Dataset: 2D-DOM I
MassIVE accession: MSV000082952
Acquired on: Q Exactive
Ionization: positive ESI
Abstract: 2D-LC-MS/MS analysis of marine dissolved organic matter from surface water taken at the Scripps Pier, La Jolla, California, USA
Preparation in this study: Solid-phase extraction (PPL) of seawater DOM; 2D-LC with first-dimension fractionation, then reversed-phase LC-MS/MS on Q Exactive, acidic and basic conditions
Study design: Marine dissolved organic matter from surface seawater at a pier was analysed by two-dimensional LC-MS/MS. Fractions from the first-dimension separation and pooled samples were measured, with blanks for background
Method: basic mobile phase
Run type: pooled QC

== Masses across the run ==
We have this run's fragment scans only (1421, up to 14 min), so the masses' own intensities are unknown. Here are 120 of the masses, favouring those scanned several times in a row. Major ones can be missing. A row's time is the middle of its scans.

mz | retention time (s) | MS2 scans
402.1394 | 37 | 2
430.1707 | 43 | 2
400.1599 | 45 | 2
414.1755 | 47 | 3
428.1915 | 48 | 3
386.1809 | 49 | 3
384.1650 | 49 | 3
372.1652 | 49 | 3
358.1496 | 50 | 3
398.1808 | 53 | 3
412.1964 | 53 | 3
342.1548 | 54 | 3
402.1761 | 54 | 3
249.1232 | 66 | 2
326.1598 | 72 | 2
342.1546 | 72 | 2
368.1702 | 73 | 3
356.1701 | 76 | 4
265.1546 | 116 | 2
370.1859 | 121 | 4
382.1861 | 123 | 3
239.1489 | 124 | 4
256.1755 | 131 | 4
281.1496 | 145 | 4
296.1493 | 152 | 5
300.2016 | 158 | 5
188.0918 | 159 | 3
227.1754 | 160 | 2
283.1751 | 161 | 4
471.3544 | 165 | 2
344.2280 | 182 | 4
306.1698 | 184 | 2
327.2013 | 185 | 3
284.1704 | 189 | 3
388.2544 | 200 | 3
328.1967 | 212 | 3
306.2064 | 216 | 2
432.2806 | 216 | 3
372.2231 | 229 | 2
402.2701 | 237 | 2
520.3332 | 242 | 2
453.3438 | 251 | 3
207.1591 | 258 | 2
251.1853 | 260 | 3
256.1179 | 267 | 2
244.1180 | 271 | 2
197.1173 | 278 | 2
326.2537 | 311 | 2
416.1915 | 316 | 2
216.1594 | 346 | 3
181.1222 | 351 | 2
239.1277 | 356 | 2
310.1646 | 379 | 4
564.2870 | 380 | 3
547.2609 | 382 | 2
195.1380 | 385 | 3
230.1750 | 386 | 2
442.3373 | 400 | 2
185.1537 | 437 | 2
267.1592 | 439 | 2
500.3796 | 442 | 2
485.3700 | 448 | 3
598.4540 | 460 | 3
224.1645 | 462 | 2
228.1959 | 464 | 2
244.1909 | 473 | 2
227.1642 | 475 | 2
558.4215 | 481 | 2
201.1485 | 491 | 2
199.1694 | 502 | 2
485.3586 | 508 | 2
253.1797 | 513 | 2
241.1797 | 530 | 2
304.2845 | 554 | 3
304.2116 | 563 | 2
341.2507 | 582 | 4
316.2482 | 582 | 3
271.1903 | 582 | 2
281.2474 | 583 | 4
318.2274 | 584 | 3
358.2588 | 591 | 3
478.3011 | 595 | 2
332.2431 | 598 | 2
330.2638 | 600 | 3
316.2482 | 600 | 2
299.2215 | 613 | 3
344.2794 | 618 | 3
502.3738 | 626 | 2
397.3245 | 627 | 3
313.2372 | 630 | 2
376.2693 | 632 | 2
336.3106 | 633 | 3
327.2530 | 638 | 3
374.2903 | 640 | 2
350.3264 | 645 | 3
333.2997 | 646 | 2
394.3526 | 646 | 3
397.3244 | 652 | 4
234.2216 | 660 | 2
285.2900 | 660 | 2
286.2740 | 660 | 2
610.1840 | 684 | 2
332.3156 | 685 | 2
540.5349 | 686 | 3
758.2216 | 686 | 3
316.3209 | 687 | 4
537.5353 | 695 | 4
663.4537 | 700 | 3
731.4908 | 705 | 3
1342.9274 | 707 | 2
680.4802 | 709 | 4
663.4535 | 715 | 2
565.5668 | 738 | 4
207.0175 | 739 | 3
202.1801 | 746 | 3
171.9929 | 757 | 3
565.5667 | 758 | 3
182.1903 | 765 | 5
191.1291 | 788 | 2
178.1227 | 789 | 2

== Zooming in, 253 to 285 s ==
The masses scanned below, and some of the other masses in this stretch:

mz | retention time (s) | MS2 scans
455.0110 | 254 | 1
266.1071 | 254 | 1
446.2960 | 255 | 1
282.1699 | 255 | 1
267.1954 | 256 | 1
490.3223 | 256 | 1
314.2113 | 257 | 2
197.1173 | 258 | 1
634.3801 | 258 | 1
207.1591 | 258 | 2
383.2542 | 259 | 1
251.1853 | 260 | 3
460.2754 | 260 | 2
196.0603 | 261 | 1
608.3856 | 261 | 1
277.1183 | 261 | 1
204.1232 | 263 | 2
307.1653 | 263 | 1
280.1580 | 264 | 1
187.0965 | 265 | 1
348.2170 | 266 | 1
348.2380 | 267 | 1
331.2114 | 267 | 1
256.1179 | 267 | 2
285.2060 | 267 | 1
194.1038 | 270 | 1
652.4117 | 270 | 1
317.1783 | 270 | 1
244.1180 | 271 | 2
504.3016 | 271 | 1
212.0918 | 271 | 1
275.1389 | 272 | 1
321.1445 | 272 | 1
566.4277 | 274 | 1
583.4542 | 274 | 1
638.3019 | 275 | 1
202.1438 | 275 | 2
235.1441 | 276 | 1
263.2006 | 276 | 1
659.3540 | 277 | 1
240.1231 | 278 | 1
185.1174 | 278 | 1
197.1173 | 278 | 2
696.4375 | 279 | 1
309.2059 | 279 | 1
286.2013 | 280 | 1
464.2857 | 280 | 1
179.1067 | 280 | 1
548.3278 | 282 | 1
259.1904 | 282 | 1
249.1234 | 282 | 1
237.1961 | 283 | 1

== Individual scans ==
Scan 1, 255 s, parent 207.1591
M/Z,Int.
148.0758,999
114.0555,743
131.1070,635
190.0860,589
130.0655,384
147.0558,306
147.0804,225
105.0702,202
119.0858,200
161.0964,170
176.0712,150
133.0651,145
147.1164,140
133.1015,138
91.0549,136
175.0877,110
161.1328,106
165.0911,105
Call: Low-mass fragments fit 131.1070 C7H15O2+. No confident formula. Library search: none.

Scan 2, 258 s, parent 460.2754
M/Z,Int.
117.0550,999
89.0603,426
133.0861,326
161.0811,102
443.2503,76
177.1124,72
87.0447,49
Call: [M+NH4]+ of C19H38O11, probably COC(=O)COCCOCCOCCOCCOCCOCCOCCOCCO. Class: Carboxylic acids and derivatives.
Candidates for C19H38O11 [M+NH4]+, with the chance of each:
- 0.74 COC(=O)COCCOCCOCCOCCOCCOCCOCCOCCO
- 0.05 O=C(O)CCOCCOCCOCCOCCOCCOCCOCCOCCO
- 0.21 not listed
Peak assignments:
- 443.2503: C19H39O11+ loss of NH3
- 177.1124: C8H17O4+
- 161.0811: C7H13O4+
- 133.0861: C6H13O3+
- 117.0550: C5H9O3+
- 89.0603: C4H9O2+
- 87.0447: C4H7O2+

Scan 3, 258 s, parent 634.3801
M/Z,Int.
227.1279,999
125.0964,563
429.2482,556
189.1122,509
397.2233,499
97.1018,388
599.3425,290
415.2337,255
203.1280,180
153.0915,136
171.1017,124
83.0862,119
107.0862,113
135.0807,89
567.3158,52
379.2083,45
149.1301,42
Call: C31H56NO12+; most likely C31H52O12 as [M+NH4]+. No structure assigned.
Peak assignments:
- 599.3425: C31H51O11+ loss of H2O + NH3
- 567.3158: C30H47O10+
- 429.2482: C22H37O8+
- 415.2337: C21H35O8+
- 397.2233: C21H33O7+
- 227.1279: C12H19O4+
- 203.1280: C10H19O4+
- 189.1122: C9H17O4+
- 171.1017: C9H15O3+
- 153.0915: C9H13O2+
- 135.0807: C9H11O+
- 125.0964: C8H13O+
- 107.0862: C8H11+
- 97.1018: C7H13+
- 83.0862: C6H11+

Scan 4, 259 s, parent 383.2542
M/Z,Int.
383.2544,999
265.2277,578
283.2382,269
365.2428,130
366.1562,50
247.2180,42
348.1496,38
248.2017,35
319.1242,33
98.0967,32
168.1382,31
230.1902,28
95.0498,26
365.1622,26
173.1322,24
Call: C20H35N2O5+; most likely C20H34N2O5 as [M+H]+. No structure assigned.
Peak assignments:
- 383.2544: C20H35N2O5+ (precursor)
- 283.2382: C16H31N2O2+ loss of C4H4O3
- 265.2277: C16H29N2O+ loss of C4H6O4
- 248.2017: C16H26NO+ loss of C4H9NO4
- 247.2180: C16H27N2+ loss of C4H8O5
- 230.1902: C16H24N+ loss of C4H11NO5
- 173.1322: C13H17+
- 168.1382: C10H18NO+
- 98.0967: C6H12N+
- 95.0498: C6H7O+

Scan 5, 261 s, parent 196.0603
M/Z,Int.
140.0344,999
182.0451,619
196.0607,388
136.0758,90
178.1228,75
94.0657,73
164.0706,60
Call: The ion is C9H10NO4+. Class: Pyridines and derivatives.
Peak assignments:
- 196.0607: C9H10NO4+ (precursor)
- 182.0451: C8H8NO4+ loss of CH2
- 140.0344: C6H6NO3+ loss of C3H4O
- 94.0657: C6H8N+ loss of C3H2O4

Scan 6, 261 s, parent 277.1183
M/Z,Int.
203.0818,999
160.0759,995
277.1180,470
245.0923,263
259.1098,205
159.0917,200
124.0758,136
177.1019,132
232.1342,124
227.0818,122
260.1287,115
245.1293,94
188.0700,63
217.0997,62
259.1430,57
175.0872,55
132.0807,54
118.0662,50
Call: C14H17N2O4+; most likely C14H16N2O4 as [M+H]+. No structure assigned. Class: Indoles and derivatives.
Candidates for C14H16N2O4 [M+H]+, with the chance of each:
- 0.15 COC(=O)CC(=O)NCCc1c[nH]c2ccc(O)cc12 (in silico)
- 0.04 Bufobutanoic Acid, O=C(O)CCC(=O)NCCc1c[nH]c2ccc(O)cc12
- 0.81 not listed
Peak assignments:
- 277.1180: C14H17N2O4+ (precursor)
- 245.0923: C13H13N2O3+ loss of CH4O
- 227.0818: C13H11N2O2+
- 203.0818: C11H11N2O2+ loss of C3H6O2
- 177.1019: C10H13N2O+ loss of C4H4O3
- 175.0872: C10H11N2O+ loss of C4H6O3
- 160.0759: C10H10NO+ loss of C4H7NO3
- 159.0917: C10H11N2+ loss of C4H6O4
- 132.0807: C9H10N+ loss of C5H7NO4
- 124.0758: C7H10NO+ loss of C7H7NO3
- 118.0662: C8H8N+ loss of C6H9NO4

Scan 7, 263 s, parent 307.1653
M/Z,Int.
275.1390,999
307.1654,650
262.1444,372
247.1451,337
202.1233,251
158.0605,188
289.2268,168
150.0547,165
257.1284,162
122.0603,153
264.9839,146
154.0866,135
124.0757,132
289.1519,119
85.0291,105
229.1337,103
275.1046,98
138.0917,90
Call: The ion is C16H23N2O4+.
Peak assignments:
- 307.1654: C16H23N2O4+ (precursor)
- 275.1390: C15H19N2O3+ loss of CH4O
- 262.1444: C15H20NO3+ loss of CH3NO
- 257.1284: C15H17N2O2+
- 247.1451: C14H19N2O2+ loss of C2H4O2
- 229.1337: C14H17N2O+ loss of C2H6O3
- 202.1233: C13H16NO+ loss of C3H7NO3
- 158.0605: C10H8NO+ loss of C6H15NO3
- 154.0866: C8H12NO2+ loss of C8H11NO2
- 150.0547: C8H8NO2+ loss of C8H15NO2
- 138.0917: C8H12NO+ loss of C8H11NO3
- 124.0757: C7H10NO+ loss of C9H13NO3
- 122.0603: C7H8NO+ loss of C9H15NO3
- 85.0291: C4H5O2+

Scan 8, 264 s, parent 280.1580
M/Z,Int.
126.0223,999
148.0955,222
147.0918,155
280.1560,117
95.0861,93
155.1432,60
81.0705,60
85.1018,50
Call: C12H26NO4S+; most likely C12H25NO4S as [M+H]+. No structure assigned. Class: Fatty Acyls.
Peak assignments:
- 280.1560: C12H26NO4S+ (precursor)
- 155.1432: C10H19O+ loss of C2H7NO3S
- 126.0223: C2H8NO3S+ loss of C10H18O
- 95.0861: C7H11+
- 85.1018: C6H13+ loss of C6H13NO4S
- 81.0705: C6H9+

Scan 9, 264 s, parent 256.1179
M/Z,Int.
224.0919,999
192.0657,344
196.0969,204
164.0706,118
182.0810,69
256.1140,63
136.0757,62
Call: C12H18NO5+; most likely C12H17NO5 as [M+H]+. No structure assigned.
Candidates for C12H17NO5 [M+H]+, with the chance of each:
- 0.08 COC(=O)CCC1(C)C=C(CC(=O)OC)NC1=O
- 0.06 COC(=O)C=C1CNC(=O)C1(C)CCC(=O)OC
- 0.04 COC(=O)CCC1C(=O)NC2(C)OC(=O)CC12C
- 0.82 not listed
Peak assignments:
- 224.0919: C11H14NO4+ loss of CH4O
- 196.0969: C10H14NO3+ loss of C2H4O2
- 192.0657: C10H10NO3+
- 182.0810: C9H12NO3+ loss of C3H6O2
- 164.0706: C9H10NO2+ loss of C3H8O3
- 136.0757: C8H10NO+ loss of C4H8O4

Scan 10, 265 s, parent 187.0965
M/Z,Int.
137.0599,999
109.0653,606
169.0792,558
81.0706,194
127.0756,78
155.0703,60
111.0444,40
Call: The ion is C9H15O4+.
Peak assignments:
- 155.0703: C8H11O3+ loss of CH4O
- 137.0599: C8H9O2+
- 127.0756: C7H11O2+ loss of C2H4O2
- 111.0444: C6H7O2+ loss of C3H8O2
- 109.0653: C7H9O+ loss of C2H6O3
- 81.0706: C6H9+ loss of C3H6O4

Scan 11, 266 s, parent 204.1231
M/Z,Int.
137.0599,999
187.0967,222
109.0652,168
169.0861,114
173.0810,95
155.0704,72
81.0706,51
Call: The ion is C9H18NO4+.
Peak assignments:
- 187.0967: C9H15O4+ loss of NH3
- 173.0810: C8H13O4+ loss of CH5N
- 169.0861: C9H13O3+ loss of H2O + NH3
- 155.0704: C8H11O3+
- 137.0599: C8H9O2+
- 109.0652: C7H9O+
- 81.0706: C6H9+ loss of C3H9NO4

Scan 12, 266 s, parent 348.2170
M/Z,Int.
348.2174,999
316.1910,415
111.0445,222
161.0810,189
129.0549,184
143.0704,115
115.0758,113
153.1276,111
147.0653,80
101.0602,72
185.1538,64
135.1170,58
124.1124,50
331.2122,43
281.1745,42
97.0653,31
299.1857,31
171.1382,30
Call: The ion is C20H30NO4+.
Peak assignments:
- 348.2174: C20H30NO4+ (precursor)
- 316.1910: C19H26NO3+ loss of CH4O
- 281.1745: C16H25O4+ loss of C4H5N
- 185.1538: C11H21O2+ loss of C9H9NO2
- 171.1382: C10H19O2+ loss of C10H11NO2
- 161.0810: C7H13O4+ loss of C13H17N
- 153.1276: C10H17O+ loss of C10H13NO3
- 147.0653: C6H11O4+
- 143.0704: C7H11O3+
- 135.1170: C10H15+
- 129.0549: C6H9O3+
- 115.0758: C6H11O2+
- 111.0445: C6H7O2+
- 101.0602: C5H9O2+
- 97.0653: C6H9O+

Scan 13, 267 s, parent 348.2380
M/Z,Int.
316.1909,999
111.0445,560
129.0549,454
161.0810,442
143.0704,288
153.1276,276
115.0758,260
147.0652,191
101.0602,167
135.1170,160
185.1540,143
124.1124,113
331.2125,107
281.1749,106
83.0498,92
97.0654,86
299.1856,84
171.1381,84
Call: C17H34NO6+; most likely C17H30O6 as [M+NH4]+. No structure assigned. Class: Fatty Acyls.
Peak assignments:
- 331.2125: C17H31O6+ loss of NH3
- 299.1856: C16H27O5+
- 281.1749: C16H25O4+
- 185.1540: C11H21O2+ loss of C6H13NO4
- 171.1381: C10H19O2+ loss of C7H15NO4
- 161.0810: C7H13O4+ loss of C10H21NO2
- 153.1276: C10H17O+ loss of C7H17NO5
- 147.0652: C6H11O4+
- 143.0704: C7H11O3+
- 135.1170: C10H15+
- 129.0549: C6H9O3+
- 115.0758: C6H11O2+
- 111.0445: C6H7O2+
- 101.0602: C5H9O2+
- 97.0654: C6H9O+
- 83.0498: C5H7O+

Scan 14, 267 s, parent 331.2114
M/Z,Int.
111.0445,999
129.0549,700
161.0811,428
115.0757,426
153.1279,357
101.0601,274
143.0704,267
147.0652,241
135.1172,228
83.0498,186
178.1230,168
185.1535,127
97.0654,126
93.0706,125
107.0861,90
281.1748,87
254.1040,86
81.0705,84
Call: Appears at about the same time as scan 13, and together they fit one molecule, C17H30O6, as [M+NH4]+ there and [M+H]+ here. Without that clue: Losses from the precursor: C6H10O4 to 185.1535. Ranked ion formulas (unconfirmed): C17H31O6+, score 0.83. The first would be C17H30O6 as [M+H]+. Under C17H31O6+: assigned ions: 281.1748 C16H25O4+, 185.1535 C11H21O2+, 161.0811 C7H13O4+, 153.1279 C10H17O+, 147.0652 C6H11O4+, 143.0704 C7H11O3+, 135.1172 C10H15+, 129.0549 C6H9O3+, 115.0757 C6H11O2+, 111.0445 C6H7O2+, 107.0861 C8H11+, 101.0601 C5H9O2+, 97.0654 C6H9O+, 93.0706 C7H9+, 83.0498 C5H7O+, 81.0705 C6H9+. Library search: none.

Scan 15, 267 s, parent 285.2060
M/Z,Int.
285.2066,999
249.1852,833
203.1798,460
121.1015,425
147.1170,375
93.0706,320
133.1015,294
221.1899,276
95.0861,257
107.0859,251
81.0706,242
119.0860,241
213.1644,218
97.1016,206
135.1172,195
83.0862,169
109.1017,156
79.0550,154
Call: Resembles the [M+H]+ spectrum of 8-hydroxy-8-(3-octyloxiran-2-yl)octanoic acid (CCCCCCCCC1OC1C(O)CCCCCCC(=O)O, m/z 315.2530); the precursor differs by -C2H6. Formula C16H28O4, [M+H]+. Treat the relationship as a lead only.
Peak assignments:
- 285.2066: C16H29O4+ (precursor)
- 249.1852: C16H25O2+ loss of 2 H2O
- 221.1899: C15H25O+ loss of CH2O2 + H2O
- 213.1644: C16H21+
- 203.1798: C15H23+
- 147.1170: C11H15+
- 135.1172: C10H15+ loss of C6H14O4
- 121.1015: C9H13+ loss of C7H16O4
- 119.0860: C9H11+
- 109.1017: C8H13+ loss of C8H16O4
- 107.0859: C8H11+ loss of C8H18O4
- 97.1016: C7H13+ loss of C9H16O4
- 95.0861: C7H11+ loss of C9H18O4
- 93.0706: C7H9+ loss of C9H20O4
- 83.0862: C6H11+
- 81.0706: C6H9+
- 79.0550: C6H7+

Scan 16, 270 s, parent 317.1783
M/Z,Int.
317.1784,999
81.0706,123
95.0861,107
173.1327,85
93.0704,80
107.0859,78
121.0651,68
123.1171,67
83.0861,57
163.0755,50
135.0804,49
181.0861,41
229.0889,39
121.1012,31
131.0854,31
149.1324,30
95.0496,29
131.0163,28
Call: Ranked ion formulas (unconfirmed): C16H29O4S+, score 0.90. The first would be C16H28O4S as [M+H]+. Under C16H29O4S+: assigned product ions: 181.0861 C10H13O3+, 173.1327 C13H17+, 163.0755 C10H11O2+, 149.1324 C11H17+, 135.0804 C9H11O+, 131.0854 C10H11+, 131.0163 C5H7O2S+, 123.1171 C9H15+, 121.1012 C9H13+, 121.0651 C8H9O+, 107.0859 C8H11+, 95.0861 C7H11+, 95.0496 C6H7O+, 93.0704 C7H9+, 83.0861 C6H11+, 81.0706 C6H9+. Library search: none.

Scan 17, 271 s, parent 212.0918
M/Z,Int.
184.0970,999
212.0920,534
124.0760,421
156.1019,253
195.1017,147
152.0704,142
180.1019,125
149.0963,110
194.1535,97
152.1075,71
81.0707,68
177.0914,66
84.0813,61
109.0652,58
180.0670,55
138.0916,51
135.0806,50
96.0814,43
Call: The ion is C10H14NO4+.
Peak assignments:
- 212.0920: C10H14NO4+ (precursor)
- 184.0970: C9H14NO3+ loss of CO
- 180.0670: C9H10NO3+ loss of CH4O
- 156.1019: C8H14NO2+ loss of C2O2
- 152.0704: C8H10NO2+ loss of C2H4O2
- 138.0916: C8H12NO+ loss of C2H2O3
- 135.0806: C9H11O+ loss of CH3NO3
- 124.0760: C7H10NO+ loss of C3H4O3
- 109.0652: C7H9O+ loss of C3H5NO3
- 96.0814: C6H10N+ loss of C4H4O4
- 84.0813: C5H10N+ loss of C5H4O4
- 81.0707: C6H9+ loss of C4H5NO4

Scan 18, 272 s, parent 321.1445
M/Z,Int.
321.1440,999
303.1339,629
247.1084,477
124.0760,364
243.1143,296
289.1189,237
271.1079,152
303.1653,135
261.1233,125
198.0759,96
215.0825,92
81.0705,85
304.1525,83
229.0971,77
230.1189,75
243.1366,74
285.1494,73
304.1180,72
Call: C16H21N2O5+; most likely C16H20N2O5 as [M+H]+. No structure assigned.
Peak assignments:
- 321.1440: C16H21N2O5+ (precursor)
- 304.1180: C16H18NO5+ loss of NH3
- 303.1339: C16H19N2O4+ loss of H2O
- 289.1189: C15H17N2O4+ loss of CH4O
- 271.1079: C15H15N2O3+
- 261.1233: C14H17N2O3+ loss of C2H4O2
- 247.1084: C13H15N2O3+ loss of C3H6O2
- 243.1143: C14H15N2O2+ loss of C2H6O3
- 230.1189: C14H16NO2+ loss of C2H5NO3
- 229.0971: C13H13N2O2+ loss of C3H8O3
- 215.0825: C12H11N2O2+ loss of C4H10O3
- 198.0759: C9H12NO4+ loss of C7H9NO
- 124.0760: C7H10NO+ loss of C9H11NO4
- 81.0705: C6H9+

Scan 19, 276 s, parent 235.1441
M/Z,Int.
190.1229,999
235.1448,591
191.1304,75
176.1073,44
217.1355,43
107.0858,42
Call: The ion is C13H19N2O2+.
Peak assignments:
- 235.1448: C13H19N2O2+ (precursor)
- 190.1229: C12H16NO+ loss of CH3NO
- 176.1073: C11H14NO+ loss of C2H5NO
- 107.0858: C8H11+ loss of C5H8N2O2

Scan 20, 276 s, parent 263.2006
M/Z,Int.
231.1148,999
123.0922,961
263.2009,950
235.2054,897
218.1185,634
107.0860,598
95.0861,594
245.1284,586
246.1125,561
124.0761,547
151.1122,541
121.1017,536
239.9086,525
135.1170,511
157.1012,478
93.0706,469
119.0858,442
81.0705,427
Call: The ion is C17H27O2+.
Candidates for C17H26O2 [M+H]+, with the chance of each:
- 0.23 Vetiveryl acetate, CC(=O)OC1C=C(C)C2CC(=C(C)C)CC2C(C)C1
- 0.05 beta-Santalol acetate, C=C1C2CCC(C2)C1(C)CCC=C(C)COC(C)=O
- 0.05 caryophyllenyl acetate, C=C1CCC(OC(C)=O)C(C)=CCC2C1CC2(C)C
- 0.67 not listed
Peak assignments:
- 263.2009: C17H27O2+ (precursor)
- 235.2054: C16H27O+ loss of CO
- 151.1122: C10H15O+ loss of C7H12O
- 135.1170: C10H15+ loss of C7H12O2
- 121.1017: C9H13+ loss of C8H14O2
- 119.0858: C9H11+ loss of C8H16O2
- 107.0860: C8H11+ loss of C9H16O2
- 95.0861: C7H11+ loss of C10H16O2
- 93.0706: C7H9+ loss of C10H18O2
- 81.0705: C6H9+ loss of C11H18O2

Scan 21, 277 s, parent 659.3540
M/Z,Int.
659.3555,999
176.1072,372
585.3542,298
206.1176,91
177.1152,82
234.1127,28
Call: Losses from the precursor: C2H2O3 to 585.3542. Ranked ion formulas (unconfirmed): C35H51N2O10+, score 0.22. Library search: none.

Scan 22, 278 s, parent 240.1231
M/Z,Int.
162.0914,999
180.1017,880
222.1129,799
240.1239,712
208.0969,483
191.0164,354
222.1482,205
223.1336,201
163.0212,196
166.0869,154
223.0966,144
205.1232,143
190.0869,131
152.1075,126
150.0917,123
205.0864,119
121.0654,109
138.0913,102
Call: The ion is C12H18NO4+.
Peak assignments:
- 240.1239: C12H18NO4+ (precursor)
- 223.0966: C12H15O4+ loss of NH3
- 222.1129: C12H16NO3+ loss of H2O
- 208.0969: C11H14NO3+ loss of CH4O
- 205.0864: C12H13O3+ loss of H2O + NH3
- 190.0869: C11H12NO2+
- 180.1017: C10H14NO2+ loss of C2H4O2
- 166.0869: C9H12NO2+ loss of C3H6O2
- 162.0914: C10H12NO+ loss of C2H6O3
- 152.1075: C9H14NO+ loss of C3H4O3
- 150.0917: C9H12NO+ loss of C3H6O3
- 138.0913: C8H12NO+ loss of C4H6O3
- 121.0654: C8H9O+ loss of C4H9NO3

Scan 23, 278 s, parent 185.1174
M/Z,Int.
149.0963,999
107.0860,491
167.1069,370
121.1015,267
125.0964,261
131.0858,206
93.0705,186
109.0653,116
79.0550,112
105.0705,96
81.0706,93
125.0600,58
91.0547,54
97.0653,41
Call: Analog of Loliolide (CC1(C)CC(O)CC2(C)OC(=O)C=C12); mass difference -12.0000, -C. Ion C10H17O3+, neutral C10H16O3. The scaffold is a hypothesis.
Peak assignments:
- 167.1069: C10H15O2+ loss of H2O
- 149.0963: C10H13O+ loss of 2 H2O
- 131.0858: C10H11+ loss of 3 H2O
- 125.0964: C8H13O+ loss of C2H4O2
- 125.0600: C7H9O2+ loss of C3H8O
- 121.1015: C9H13+ loss of CH2O2 + H2O
- 109.0653: C7H9O+ loss of C3H8O2
- 107.0860: C8H11+ loss of C2H6O3
- 105.0705: C8H9+
- 97.0653: C6H9O+ loss of C4H8O2
- 93.0705: C7H9+ loss of C3H8O3
- 91.0547: C7H7+
- 81.0706: C6H9+ loss of C4H8O3
- 79.0550: C6H7+ loss of C4H10O3

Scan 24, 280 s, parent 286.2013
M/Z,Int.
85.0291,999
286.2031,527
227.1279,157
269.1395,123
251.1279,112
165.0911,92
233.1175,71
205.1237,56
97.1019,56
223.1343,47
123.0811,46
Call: acylcarnitine; CAR 8:1; C15H27NO4; [M+H]+.
Peak assignments:
- 286.2031: C15H28NO4+ (precursor)
- 227.1279: C12H19O4+ loss of C3H9N
- 223.1343: C13H19O3+
- 205.1237: C13H17O2+
- 123.0811: C8H11O+ loss of C7H17NO3
- 97.1019: C7H13+ loss of C8H15NO4
- 85.0291: C4H5O2+

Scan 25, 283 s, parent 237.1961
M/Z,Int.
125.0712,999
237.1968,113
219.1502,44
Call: C14H25N2O+; most likely C14H24N2O as [M+H]+. No structure assigned.
Peak assignments:
- 237.1968: C14H25N2O+ (precursor)
- 125.0712: C6H9N2O+ loss of C8H16

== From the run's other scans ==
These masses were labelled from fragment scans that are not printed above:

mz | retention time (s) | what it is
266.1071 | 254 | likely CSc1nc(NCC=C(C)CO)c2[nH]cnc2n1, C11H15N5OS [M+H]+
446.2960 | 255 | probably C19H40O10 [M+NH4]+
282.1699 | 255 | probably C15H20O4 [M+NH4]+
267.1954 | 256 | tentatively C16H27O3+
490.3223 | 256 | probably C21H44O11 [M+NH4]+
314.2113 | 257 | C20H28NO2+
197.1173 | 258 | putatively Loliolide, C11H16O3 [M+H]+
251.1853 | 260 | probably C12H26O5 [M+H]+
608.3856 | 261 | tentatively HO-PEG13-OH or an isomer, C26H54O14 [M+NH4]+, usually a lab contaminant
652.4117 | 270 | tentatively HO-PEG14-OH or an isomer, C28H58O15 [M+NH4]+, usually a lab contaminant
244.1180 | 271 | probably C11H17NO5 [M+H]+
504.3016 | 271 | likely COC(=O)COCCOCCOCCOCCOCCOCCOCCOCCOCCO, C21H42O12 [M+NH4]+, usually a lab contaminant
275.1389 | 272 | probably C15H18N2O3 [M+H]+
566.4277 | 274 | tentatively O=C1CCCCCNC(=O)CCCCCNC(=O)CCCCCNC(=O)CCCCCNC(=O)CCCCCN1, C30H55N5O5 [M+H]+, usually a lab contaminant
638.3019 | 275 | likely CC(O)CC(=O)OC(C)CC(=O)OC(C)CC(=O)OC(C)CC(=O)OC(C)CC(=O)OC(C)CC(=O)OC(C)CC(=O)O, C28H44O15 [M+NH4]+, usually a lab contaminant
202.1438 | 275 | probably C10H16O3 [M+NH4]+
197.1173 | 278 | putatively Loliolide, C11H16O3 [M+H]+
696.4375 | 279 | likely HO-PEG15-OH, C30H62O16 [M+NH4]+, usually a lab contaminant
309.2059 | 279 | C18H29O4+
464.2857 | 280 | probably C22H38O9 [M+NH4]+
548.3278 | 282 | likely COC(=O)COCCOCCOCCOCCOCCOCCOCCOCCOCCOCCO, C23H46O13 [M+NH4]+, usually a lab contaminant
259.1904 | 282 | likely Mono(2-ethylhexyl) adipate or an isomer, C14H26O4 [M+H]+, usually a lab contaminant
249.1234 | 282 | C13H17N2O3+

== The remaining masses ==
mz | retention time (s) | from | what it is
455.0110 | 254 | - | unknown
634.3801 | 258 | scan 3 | probably C31H52O12 [M+NH4]+
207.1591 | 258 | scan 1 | unknown
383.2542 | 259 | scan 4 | probably C20H34N2O5 [M+H]+
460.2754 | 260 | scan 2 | likely COC(=O)COCCOCCOCCOCCOCCOCCOCCOCCO, C19H38O11 [M+NH4]+, usually a lab contaminant
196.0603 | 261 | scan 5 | C9H10NO4+
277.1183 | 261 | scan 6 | probably C14H16N2O4 [M+H]+
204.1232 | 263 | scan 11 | C9H18NO4+
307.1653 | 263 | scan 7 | C16H23N2O4+
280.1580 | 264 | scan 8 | probably C12H25NO4S [M+H]+
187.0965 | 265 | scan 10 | C9H15O4+
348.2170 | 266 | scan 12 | C20H30NO4+
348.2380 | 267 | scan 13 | probably C17H30O6 [M+NH4]+
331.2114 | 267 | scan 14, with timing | probably [M+H]+ of the molecule that gives 348.2380 (C17H30O6)
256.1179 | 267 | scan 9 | probably C12H17NO5 [M+H]+
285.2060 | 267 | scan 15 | probably C16H28O4 [M+H]+
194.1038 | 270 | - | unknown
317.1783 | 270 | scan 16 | unknown
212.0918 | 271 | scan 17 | C10H14NO4+
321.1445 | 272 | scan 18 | probably C16H20N2O5 [M+H]+
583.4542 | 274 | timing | probably [M+NH4]+ of the molecule that gives 566.4277 (C30H55N5O5), usually a lab contaminant
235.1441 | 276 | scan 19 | C13H19N2O2+
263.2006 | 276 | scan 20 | C17H27O2+
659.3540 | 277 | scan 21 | unknown
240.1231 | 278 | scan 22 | C12H18NO4+
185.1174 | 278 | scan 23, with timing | probably [M+H]+ of the molecule that gives 202.1438 (C10H16O3)
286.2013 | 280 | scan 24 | CAR 8:1, C15H27NO4 [M+H]+
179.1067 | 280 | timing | probably [M+H-H2O]+ of the molecule that gives 197.1173 (putatively Loliolide)
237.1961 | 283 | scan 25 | probably C14H24N2O [M+H]+

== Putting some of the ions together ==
- At 267 s, 2 masses probably come from one molecule, C17H30O6: 348.2380 [M+NH4]+ and 331.2114 [M+H]+.
- At 274 s, 2 masses probably come from one molecule, tentatively O=C1CCCCCNC(=O)CCCCCNC(=O)CCCCCNC(=O)CCCCCNC(=O)CCCCCN1 (C30H55N5O5), usually a lab contaminant: 566.4277 [M+H]+ and 583.4542 [M+NH4]+.
- At 275 s, 2 masses probably come from one molecule, C10H16O3: 202.1438 [M+NH4]+ and 185.1174 [M+H]+.
- At 278 s, 2 masses probably come from one molecule, putatively Loliolide (C11H16O3): 197.1173 [M+H]+ and 179.1067 [M+H-H2O]+.